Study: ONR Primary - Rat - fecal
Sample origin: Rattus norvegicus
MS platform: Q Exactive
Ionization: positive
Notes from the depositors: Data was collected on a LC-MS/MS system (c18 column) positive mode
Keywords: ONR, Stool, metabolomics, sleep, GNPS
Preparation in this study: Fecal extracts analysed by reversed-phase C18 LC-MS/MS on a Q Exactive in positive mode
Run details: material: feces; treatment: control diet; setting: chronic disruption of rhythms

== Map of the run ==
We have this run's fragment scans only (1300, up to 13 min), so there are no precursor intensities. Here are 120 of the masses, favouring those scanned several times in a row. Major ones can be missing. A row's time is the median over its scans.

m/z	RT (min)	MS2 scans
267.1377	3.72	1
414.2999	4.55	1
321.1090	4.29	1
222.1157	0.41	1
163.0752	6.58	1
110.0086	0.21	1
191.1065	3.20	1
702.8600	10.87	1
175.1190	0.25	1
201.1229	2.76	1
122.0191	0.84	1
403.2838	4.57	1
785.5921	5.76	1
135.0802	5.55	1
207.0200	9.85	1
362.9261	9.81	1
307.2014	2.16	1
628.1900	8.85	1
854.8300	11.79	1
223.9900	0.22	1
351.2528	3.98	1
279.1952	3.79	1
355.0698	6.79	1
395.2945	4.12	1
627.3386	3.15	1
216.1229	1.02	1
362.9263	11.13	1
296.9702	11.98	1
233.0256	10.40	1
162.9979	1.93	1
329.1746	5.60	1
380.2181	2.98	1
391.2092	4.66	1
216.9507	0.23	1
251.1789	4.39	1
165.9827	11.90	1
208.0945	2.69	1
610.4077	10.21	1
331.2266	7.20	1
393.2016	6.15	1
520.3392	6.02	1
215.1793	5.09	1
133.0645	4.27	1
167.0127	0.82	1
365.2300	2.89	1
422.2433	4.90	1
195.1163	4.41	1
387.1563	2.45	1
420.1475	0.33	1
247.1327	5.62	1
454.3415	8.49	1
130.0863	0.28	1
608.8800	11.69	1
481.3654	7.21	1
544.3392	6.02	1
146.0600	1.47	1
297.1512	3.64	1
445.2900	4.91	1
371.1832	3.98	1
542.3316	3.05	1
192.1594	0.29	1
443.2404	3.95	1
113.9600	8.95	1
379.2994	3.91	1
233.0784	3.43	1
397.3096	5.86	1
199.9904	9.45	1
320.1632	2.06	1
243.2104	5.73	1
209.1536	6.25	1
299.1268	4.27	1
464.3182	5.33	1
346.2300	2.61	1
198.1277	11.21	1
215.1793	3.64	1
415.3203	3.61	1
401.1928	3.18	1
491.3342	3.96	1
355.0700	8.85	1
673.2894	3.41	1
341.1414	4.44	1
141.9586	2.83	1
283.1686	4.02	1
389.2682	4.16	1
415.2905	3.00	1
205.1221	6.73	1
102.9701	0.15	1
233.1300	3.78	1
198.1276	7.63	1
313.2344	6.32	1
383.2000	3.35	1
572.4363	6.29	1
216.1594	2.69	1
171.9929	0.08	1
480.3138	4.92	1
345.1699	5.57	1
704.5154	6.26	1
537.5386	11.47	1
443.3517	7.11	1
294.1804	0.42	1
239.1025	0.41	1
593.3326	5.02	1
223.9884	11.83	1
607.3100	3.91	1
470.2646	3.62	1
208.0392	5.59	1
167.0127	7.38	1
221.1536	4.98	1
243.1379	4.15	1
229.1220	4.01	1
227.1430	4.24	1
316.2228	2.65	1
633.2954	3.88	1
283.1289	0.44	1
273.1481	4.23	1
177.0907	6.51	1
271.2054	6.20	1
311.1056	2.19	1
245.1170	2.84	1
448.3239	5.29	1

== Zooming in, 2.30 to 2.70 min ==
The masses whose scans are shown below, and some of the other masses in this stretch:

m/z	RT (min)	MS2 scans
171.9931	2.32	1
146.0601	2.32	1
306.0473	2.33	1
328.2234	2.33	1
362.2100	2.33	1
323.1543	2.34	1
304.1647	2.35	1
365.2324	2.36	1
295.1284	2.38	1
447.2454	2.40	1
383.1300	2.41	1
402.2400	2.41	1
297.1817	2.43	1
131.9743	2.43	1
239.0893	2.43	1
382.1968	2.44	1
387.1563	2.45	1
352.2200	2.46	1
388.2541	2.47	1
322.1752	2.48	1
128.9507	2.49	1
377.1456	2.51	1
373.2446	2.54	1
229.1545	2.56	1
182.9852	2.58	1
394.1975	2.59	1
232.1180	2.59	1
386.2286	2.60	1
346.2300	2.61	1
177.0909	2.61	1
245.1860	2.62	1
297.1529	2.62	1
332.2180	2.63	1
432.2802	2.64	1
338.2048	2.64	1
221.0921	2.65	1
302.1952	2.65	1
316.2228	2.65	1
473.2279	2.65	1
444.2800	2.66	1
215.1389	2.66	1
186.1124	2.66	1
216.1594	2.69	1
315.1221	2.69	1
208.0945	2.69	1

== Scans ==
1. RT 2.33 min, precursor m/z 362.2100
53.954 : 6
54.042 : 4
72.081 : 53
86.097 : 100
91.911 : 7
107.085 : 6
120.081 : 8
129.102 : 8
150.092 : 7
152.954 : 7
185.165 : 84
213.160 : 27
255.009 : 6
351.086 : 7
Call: C16H32N3O4S+; most likely C16H31N3O4S as [M+H]+. No structure assigned. Class: Polypeptides.
Assigned peaks: 72.081 C4H10N+; 86.097 C5H12N+; 107.085 C8H11+; 120.081 C8H10N+; 129.102 C6H13N2O+; 150.092 C9H12NO+; 185.165 C10H21N2O+; 213.160 C11H21N2O2+
Candidates for C16H31N3O4S [M+H]+, with the chance of each: Ile-Val-Met, CCC(C)C(N)C(=O)NC(C(=O)NC(CCSC)C(=O)O)C(C)C 0.19; Leu-Val-Met, CSCCC(NC(=O)C(NC(=O)C(N)CC(C)C)C(C)C)C(=O)O 0.05; Val-Ile-Met, CCC(C)C(NC(=O)C(N)C(C)C)C(=O)NC(CCSC)C(=O)O 0.04; none of these 0.72

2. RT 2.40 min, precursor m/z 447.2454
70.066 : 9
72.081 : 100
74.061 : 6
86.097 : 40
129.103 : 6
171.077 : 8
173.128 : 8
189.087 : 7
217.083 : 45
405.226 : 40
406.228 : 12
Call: C19H35N4O8+; most likely C19H34N4O8 as [M+H]+. No structure assigned.
Assigned peaks: 70.066 C4H8N+; 72.081 C4H10N+; 74.061 C3H8NO+; 86.097 C5H12N+; 129.103 C6H13N2O+; 171.077 C7H11N2O3+; 173.128 C8H17N2O2+; 189.087 C7H13N2O4+; 217.083 C8H13N2O5+

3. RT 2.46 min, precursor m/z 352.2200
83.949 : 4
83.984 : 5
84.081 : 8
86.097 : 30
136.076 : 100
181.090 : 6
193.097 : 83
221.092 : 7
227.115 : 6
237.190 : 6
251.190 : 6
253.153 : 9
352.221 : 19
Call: C16H31N3NaO4+; most likely C16H31N3O4 as [M+Na]+. No structure assigned. This scan alone may not settle the call.
Assigned peaks: 84.081 C5H10N+; 86.097 C5H12N+; 136.076 C8H10NO+; 193.097 C10H13N2O2+; 253.153 C11H22N2NaO3+; 352.221 precursor

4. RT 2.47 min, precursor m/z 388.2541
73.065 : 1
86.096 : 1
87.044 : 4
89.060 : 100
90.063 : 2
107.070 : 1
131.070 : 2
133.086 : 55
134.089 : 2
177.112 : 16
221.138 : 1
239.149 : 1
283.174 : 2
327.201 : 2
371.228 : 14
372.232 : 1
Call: [M+NH4]+ of C16H34O9, probably Octaethylene glycol, OCCOCCOCCOCCOCCOCCOCCOCCO. Class: Organooxygen compounds.
Assigned peaks: 89.060 C4H9O2+ (*CCOCCO); 133.086 C6H13O3+ (*CCOCCOCCO); 177.112 C8H17O4+ (*CCOCCOCCOCCO); 371.228 C16H35O9+
Candidates for C16H34O9 [M+NH4]+, with the chance of each: Octaethylene glycol, OCCOCCOCCOCCOCCOCCOCCOCCO 0.90; none of these 0.10

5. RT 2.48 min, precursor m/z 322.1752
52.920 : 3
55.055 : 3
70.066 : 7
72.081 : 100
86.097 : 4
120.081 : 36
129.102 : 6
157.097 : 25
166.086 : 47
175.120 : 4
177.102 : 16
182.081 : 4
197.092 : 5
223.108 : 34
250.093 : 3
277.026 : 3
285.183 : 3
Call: Likely Val-Gly-Phe, CC(C)C(N)C(=O)NCC(=O)NC(Cc1ccccc1)C(=O)O or a close isomer (C16H23N3O4, [M+H]+). Class: Polypeptides.
Assigned peaks: 70.066 C4H8N+; 72.081 C4H10N+; 86.097 C5H12N+; 120.081 C8H10N+; 129.102 C6H13N2O+; 157.097 C7H13N2O2+; 166.086 C9H12NO2+; 177.102 C10H13N2O+; 197.092 C9H13N2O3+; 223.108 C11H15N2O3+

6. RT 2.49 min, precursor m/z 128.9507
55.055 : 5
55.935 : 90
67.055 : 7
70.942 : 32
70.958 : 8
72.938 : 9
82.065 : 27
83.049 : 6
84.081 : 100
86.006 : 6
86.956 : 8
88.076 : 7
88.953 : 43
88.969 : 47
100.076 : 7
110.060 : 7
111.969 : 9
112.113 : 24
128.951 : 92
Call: Reads as inorganic or metal-containing ion.

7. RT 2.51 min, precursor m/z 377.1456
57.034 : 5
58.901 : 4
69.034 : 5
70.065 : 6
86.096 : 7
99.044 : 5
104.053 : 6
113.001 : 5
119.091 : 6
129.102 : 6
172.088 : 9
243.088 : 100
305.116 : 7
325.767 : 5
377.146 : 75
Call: [M+H]+ of C17H20N4O6, probably Riboflavin, Cc1cc2nc3c(=O)[nH]c(=O)nc-3n(CC(O)C(O)C(O)CO)c2cc1C. Class: Pteridines and derivatives.
Assigned peaks: 57.034 C3H5O+; 69.034 C4H5O+; 70.065 C4H8N+; 86.096 C5H12N+; 99.044 C5H7O2+; 129.102 C6H13N2O+; 172.088 C10H10N3+; 243.088 C12H11N4O2+ (*n1c2nc(=O)[nH]c(=O)c-2nc2cc(C)c(C)cc21); 377.146 precursor
Candidates for C17H20N4O6 [M+H]+, with the chance of each: Riboflavin, Cc1cc2nc3c(=O)[nH]c(=O)nc-3n(CC(O)C(O)C(O)CO)c2cc1C 0.86; none of these 0.14

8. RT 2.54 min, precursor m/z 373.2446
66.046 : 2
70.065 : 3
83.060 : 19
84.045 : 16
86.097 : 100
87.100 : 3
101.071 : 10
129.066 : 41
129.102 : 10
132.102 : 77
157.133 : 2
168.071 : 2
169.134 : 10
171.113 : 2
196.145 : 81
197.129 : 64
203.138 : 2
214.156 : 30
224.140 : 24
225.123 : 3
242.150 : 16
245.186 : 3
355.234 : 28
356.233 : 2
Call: C17H33N4O5+; most likely C17H32N4O5 as [M+H]+. No structure assigned.
Assigned peaks: 83.060 C4H7N2+; 84.045 C4H6NO+; 86.097 C5H12N+; 101.071 C4H9N2O+; 129.066 C5H9N2O2+; 129.102 C6H13N2O+; 132.102 C6H14NO2+; 169.134 C9H17N2O+; 196.145 C10H18N3O+; 197.129 C10H17N2O2+; 214.156 C10H20N3O2+; 224.140 C11H18N3O2+; 242.150 C11H20N3O3+; 355.234 C17H31N4O4+
Candidates for C17H32N4O5 [M+H]+, with the chance of each: Gln-Ile-Leu, CCC(C)C(NC(=O)C(N)CCC(N)=O)C(=O)NC(CC(C)C)C(=O)O 0.08; Gln-Leu-Ile, CCC(C)C(NC(=O)C(CC(C)C)NC(=O)C(N)CCC(N)=O)C(=O)O 0.05; Gln-Leu-Leu, CC(C)CC(NC(=O)C(CC(C)C)NC(=O)C(N)CCC(N)=O)C(=O)O 0.05; none of these 0.82

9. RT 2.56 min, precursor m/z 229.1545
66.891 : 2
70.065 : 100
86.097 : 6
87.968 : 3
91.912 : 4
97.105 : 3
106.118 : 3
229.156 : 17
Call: C11H21N2O3+; most likely C11H20N2O3 as [M+H]+. No structure assigned. Class: Carboxylic acids and derivatives.
Assigned peaks: 70.065 C4H8N+; 86.097 C5H12N+; 229.156 precursor
Candidates for C11H20N2O3 [M+H]+, with the chance of each: Pro-ile, CCC(C)C(NC(=O)C1CCCN1)C(=O)O 0.33; none of these 0.67

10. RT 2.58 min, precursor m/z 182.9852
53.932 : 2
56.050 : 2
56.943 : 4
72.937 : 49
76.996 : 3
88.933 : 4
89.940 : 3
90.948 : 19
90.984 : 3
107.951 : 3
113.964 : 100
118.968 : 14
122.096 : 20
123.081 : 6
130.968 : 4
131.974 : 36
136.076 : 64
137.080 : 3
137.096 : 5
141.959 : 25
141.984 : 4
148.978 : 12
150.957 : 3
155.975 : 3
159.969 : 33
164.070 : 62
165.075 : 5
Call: Reads as iron adduct ion (FeC5H7N2O2+). This scan alone may not settle the call.

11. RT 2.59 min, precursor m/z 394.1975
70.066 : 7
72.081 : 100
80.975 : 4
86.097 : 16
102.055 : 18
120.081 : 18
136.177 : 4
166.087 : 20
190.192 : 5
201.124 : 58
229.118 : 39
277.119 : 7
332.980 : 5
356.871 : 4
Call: [M+H]+ of C19H27N3O6; a weak lead is Val-Glu-Phe, CC(C)C(N)C(=O)NC(CCC(=O)O)C(=O)NC(Cc1ccccc1)C(=O)O or something close to it. Class: Carboxylic acids and derivatives.
Assigned peaks: 70.066 C4H8N+; 72.081 C4H10N+; 86.097 C5H12N+; 102.055 C4H8NO2+; 120.081 C8H10N+; 166.087 C9H12NO2+; 201.124 C9H17N2O3+; 229.118 C10H17N2O4+; 277.119 C14H17N2O4+

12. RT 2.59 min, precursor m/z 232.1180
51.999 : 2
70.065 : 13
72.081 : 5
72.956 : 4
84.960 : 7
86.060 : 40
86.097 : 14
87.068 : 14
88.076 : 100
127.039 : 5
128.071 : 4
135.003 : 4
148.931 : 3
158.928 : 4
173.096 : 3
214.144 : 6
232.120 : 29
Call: Composition C10H18NO5+; not identified further. This scan alone may not settle the call.
Assigned peaks: 70.065 C4H8N+; 72.081 C4H10N+; 86.060 C4H8NO+; 86.097 C5H12N+; 88.076 C4H10NO+; 127.039 C6H7O3+; 128.071 C6H10NO2+; 232.120 precursor

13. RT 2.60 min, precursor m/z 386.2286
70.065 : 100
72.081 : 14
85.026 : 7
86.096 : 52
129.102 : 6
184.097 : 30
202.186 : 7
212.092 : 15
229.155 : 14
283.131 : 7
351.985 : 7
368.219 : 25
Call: Ion formula probably C18H32N3O6+.
Assigned peaks: 70.065 C4H8N+; 72.081 C4H10N+; 86.096 C5H12N+; 129.102 C6H13N2O+; 184.097 C9H14NO3+; 212.092 C10H14NO4+; 229.155 C11H21N2O3+; 368.219 C18H30N3O5+

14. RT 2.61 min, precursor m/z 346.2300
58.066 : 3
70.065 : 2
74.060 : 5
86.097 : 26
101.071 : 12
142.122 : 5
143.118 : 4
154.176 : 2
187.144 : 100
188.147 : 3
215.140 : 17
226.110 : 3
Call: Low-mass fragments fit 101.071 C4H9N2O+, 86.097 C5H12N+. Often a marker: 86.097 (leucine or isoleucine immonium); isomers are possible. No formula scored well. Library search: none.

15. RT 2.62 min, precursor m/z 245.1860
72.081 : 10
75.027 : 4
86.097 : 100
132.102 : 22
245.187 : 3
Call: [M+H]+ of C12H24N2O3; a weak lead is H-Leu-Ile-OH, CCC(C)C(NC(=O)C(N)CC(C)C)C(=O)O or something close to it. Class: Carboxylic acids and derivatives.
Assigned peaks: 72.081 C4H10N+; 86.097 C5H12N+; 132.102 C6H14NO2+; 245.187 precursor

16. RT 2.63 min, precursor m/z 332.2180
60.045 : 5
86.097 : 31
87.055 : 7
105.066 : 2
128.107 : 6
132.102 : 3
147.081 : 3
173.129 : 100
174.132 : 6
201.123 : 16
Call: C15H30N3O5+; most likely C15H29N3O5 as [M+H]+. No structure assigned. Class: Carboxylic acids and derivatives.
Assigned peaks: 60.045 C2H6NO+; 86.097 C5H12N+; 87.055 C3H7N2O+; 128.107 C7H14NO+; 173.129 C8H17N2O2+; 201.123 C9H17N2O3+
Candidates for C15H29N3O5 [M+H]+, with the chance of each: Ser-Ile-Ile, CCC(C)C(NC(=O)C(NC(=O)C(N)CO)C(C)CC)C(=O)O 0.16; Ser-Ile-Leu, CCC(C)C(NC(=O)C(N)CO)C(=O)NC(CC(C)C)C(=O)O 0.10; Ser-Leu-Leu, CC(C)CC(NC(=O)C(CC(C)C)NC(=O)C(N)CO)C(=O)O 0.04; Ser-Leu-Ile, CCC(C)C(NC(=O)C(CC(C)C)NC(=O)C(N)CO)C(=O)O 0.04; none of these 0.66

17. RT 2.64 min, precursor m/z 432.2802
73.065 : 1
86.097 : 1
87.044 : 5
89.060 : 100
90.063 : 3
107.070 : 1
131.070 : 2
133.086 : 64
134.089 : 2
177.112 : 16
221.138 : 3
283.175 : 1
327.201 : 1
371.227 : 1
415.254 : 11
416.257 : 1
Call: [M+NH4]+ of C18H38O10, probably Nonaethylene glycol, OCCOCCOCCOCCOCCOCCOCCOCCOCCO. Class: Organooxygen compounds.
Assigned peaks: 87.044 C4H7O2+; 89.060 C4H9O2+ (*CCOCCO); 133.086 C6H13O3+ (*CCOCCOCCO); 177.112 C8H17O4+ (*CCOCCOCCOCCO); 415.254 C18H39O10+
Candidates for C18H38O10 [M+NH4]+, with the chance of each: Nonaethylene glycol, OCCOCCOCCOCCOCCOCCOCCOCCOCCO 0.88; none of these 0.12

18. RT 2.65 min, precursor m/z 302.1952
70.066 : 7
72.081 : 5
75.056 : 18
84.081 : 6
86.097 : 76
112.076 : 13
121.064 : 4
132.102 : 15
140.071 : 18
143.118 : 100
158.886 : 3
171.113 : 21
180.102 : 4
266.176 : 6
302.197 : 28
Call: Ion formula probably C15H28NO5+. This scan alone may not settle the call.

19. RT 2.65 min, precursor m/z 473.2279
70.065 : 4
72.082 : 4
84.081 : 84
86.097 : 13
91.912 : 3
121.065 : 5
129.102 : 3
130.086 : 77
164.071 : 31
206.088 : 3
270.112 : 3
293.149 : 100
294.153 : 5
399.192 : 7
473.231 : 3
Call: Tentative formulas, best first: C25H33N2O7+ 0.76. If C25H33N2O7+: fragment formulas: 399.192 C22H27N2O5+, 293.149 C15H21N2O4+, 164.071 C9H10NO2+, 130.086 C6H12NO2+, 121.065 C8H9O+, 86.097 C5H12N+, 84.081 C5H10N+, 72.082 C4H10N+. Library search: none.

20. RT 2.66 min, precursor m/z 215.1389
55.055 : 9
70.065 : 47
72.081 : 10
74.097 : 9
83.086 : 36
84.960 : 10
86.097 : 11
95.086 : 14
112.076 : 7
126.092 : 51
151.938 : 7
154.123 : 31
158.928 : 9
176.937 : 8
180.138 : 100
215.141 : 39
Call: C10H19N2O3+; most likely C10H18N2O3 as [M+H]+. No structure assigned. This scan alone may not settle the call.
Assigned peaks: 55.055 C4H7+; 70.065 C4H8N+; 72.081 C4H10N+; 74.097 C4H12N+; 83.086 C6H11+; 86.097 C5H12N+; 95.086 C7H11+; 112.076 C6H10NO+; 126.092 C7H12NO+; 154.123 C9H16NO+; 215.141 precursor
Candidates for C10H18N2O3 [M+H]+, with the chance of each: Dethiobiotin, CC1NC(=O)NC1CCCCCC(=O)O 0.15; none of these 0.85

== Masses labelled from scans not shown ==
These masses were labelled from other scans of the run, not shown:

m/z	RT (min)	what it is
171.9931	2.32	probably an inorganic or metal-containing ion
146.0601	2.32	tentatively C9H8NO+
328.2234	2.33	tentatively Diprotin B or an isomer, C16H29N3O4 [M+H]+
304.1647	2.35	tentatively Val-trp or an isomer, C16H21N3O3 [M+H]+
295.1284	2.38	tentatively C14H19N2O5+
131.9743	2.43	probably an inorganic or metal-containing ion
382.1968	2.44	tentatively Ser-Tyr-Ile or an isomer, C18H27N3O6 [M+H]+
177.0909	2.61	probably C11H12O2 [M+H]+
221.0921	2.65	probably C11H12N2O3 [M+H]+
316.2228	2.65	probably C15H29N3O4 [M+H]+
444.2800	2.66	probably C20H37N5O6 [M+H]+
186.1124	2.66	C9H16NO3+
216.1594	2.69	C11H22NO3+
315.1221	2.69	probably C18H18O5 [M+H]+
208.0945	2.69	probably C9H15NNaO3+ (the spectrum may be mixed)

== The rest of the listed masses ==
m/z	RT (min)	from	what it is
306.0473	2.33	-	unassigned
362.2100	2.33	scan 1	probably C16H31N3O4S [M+H]+
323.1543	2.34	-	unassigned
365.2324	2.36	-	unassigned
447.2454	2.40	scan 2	probably C19H34N4O8 [M+H]+
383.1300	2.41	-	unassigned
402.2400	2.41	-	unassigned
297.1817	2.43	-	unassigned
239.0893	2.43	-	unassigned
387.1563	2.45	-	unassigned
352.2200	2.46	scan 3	probably C16H31N3O4 [M+Na]+
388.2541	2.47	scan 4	likely Octaethylene glycol, C16H34O9 [M+NH4]+, usually a lab contaminant
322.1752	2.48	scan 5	likely Val-Gly-Phe or an isomer, C16H23N3O4 [M+H]+
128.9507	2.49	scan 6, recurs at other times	probably an inorganic or metal-containing ion (perhaps background, or a peak's tail)
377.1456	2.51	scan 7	likely Riboflavin, C17H20N4O6 [M+H]+
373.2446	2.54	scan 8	probably C17H32N4O5 [M+H]+
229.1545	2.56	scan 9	probably C11H20N2O3 [M+H]+
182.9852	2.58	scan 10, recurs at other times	probably an iron adduct ion (perhaps background, or a peak's tail)
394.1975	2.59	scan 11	tentatively Val-Glu-Phe or an isomer, C19H27N3O6 [M+H]+
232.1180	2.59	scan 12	probably C10H18NO5+
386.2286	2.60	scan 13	tentatively C18H32N3O6+
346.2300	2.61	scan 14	unassigned
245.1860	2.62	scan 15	tentatively H-Leu-Ile-OH or an isomer, C12H24N2O3 [M+H]+
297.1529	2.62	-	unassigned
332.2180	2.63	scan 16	probably C15H29N3O5 [M+H]+
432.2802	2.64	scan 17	likely Nonaethylene glycol, C18H38O10 [M+NH4]+, usually a lab contaminant
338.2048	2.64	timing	probably [M+Na]+ of the molecule that gives 316.2228 (C15H29N3O4)
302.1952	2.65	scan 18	tentatively C15H28NO5+
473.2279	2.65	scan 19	unassigned
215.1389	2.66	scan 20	probably C10H18N2O3 [M+H]+

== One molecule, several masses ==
- At 2.65 min, 2 masses probably come from one molecule, C15H29N3O4: 316.2228 [M+H]+ and 338.2048 [M+Na]+.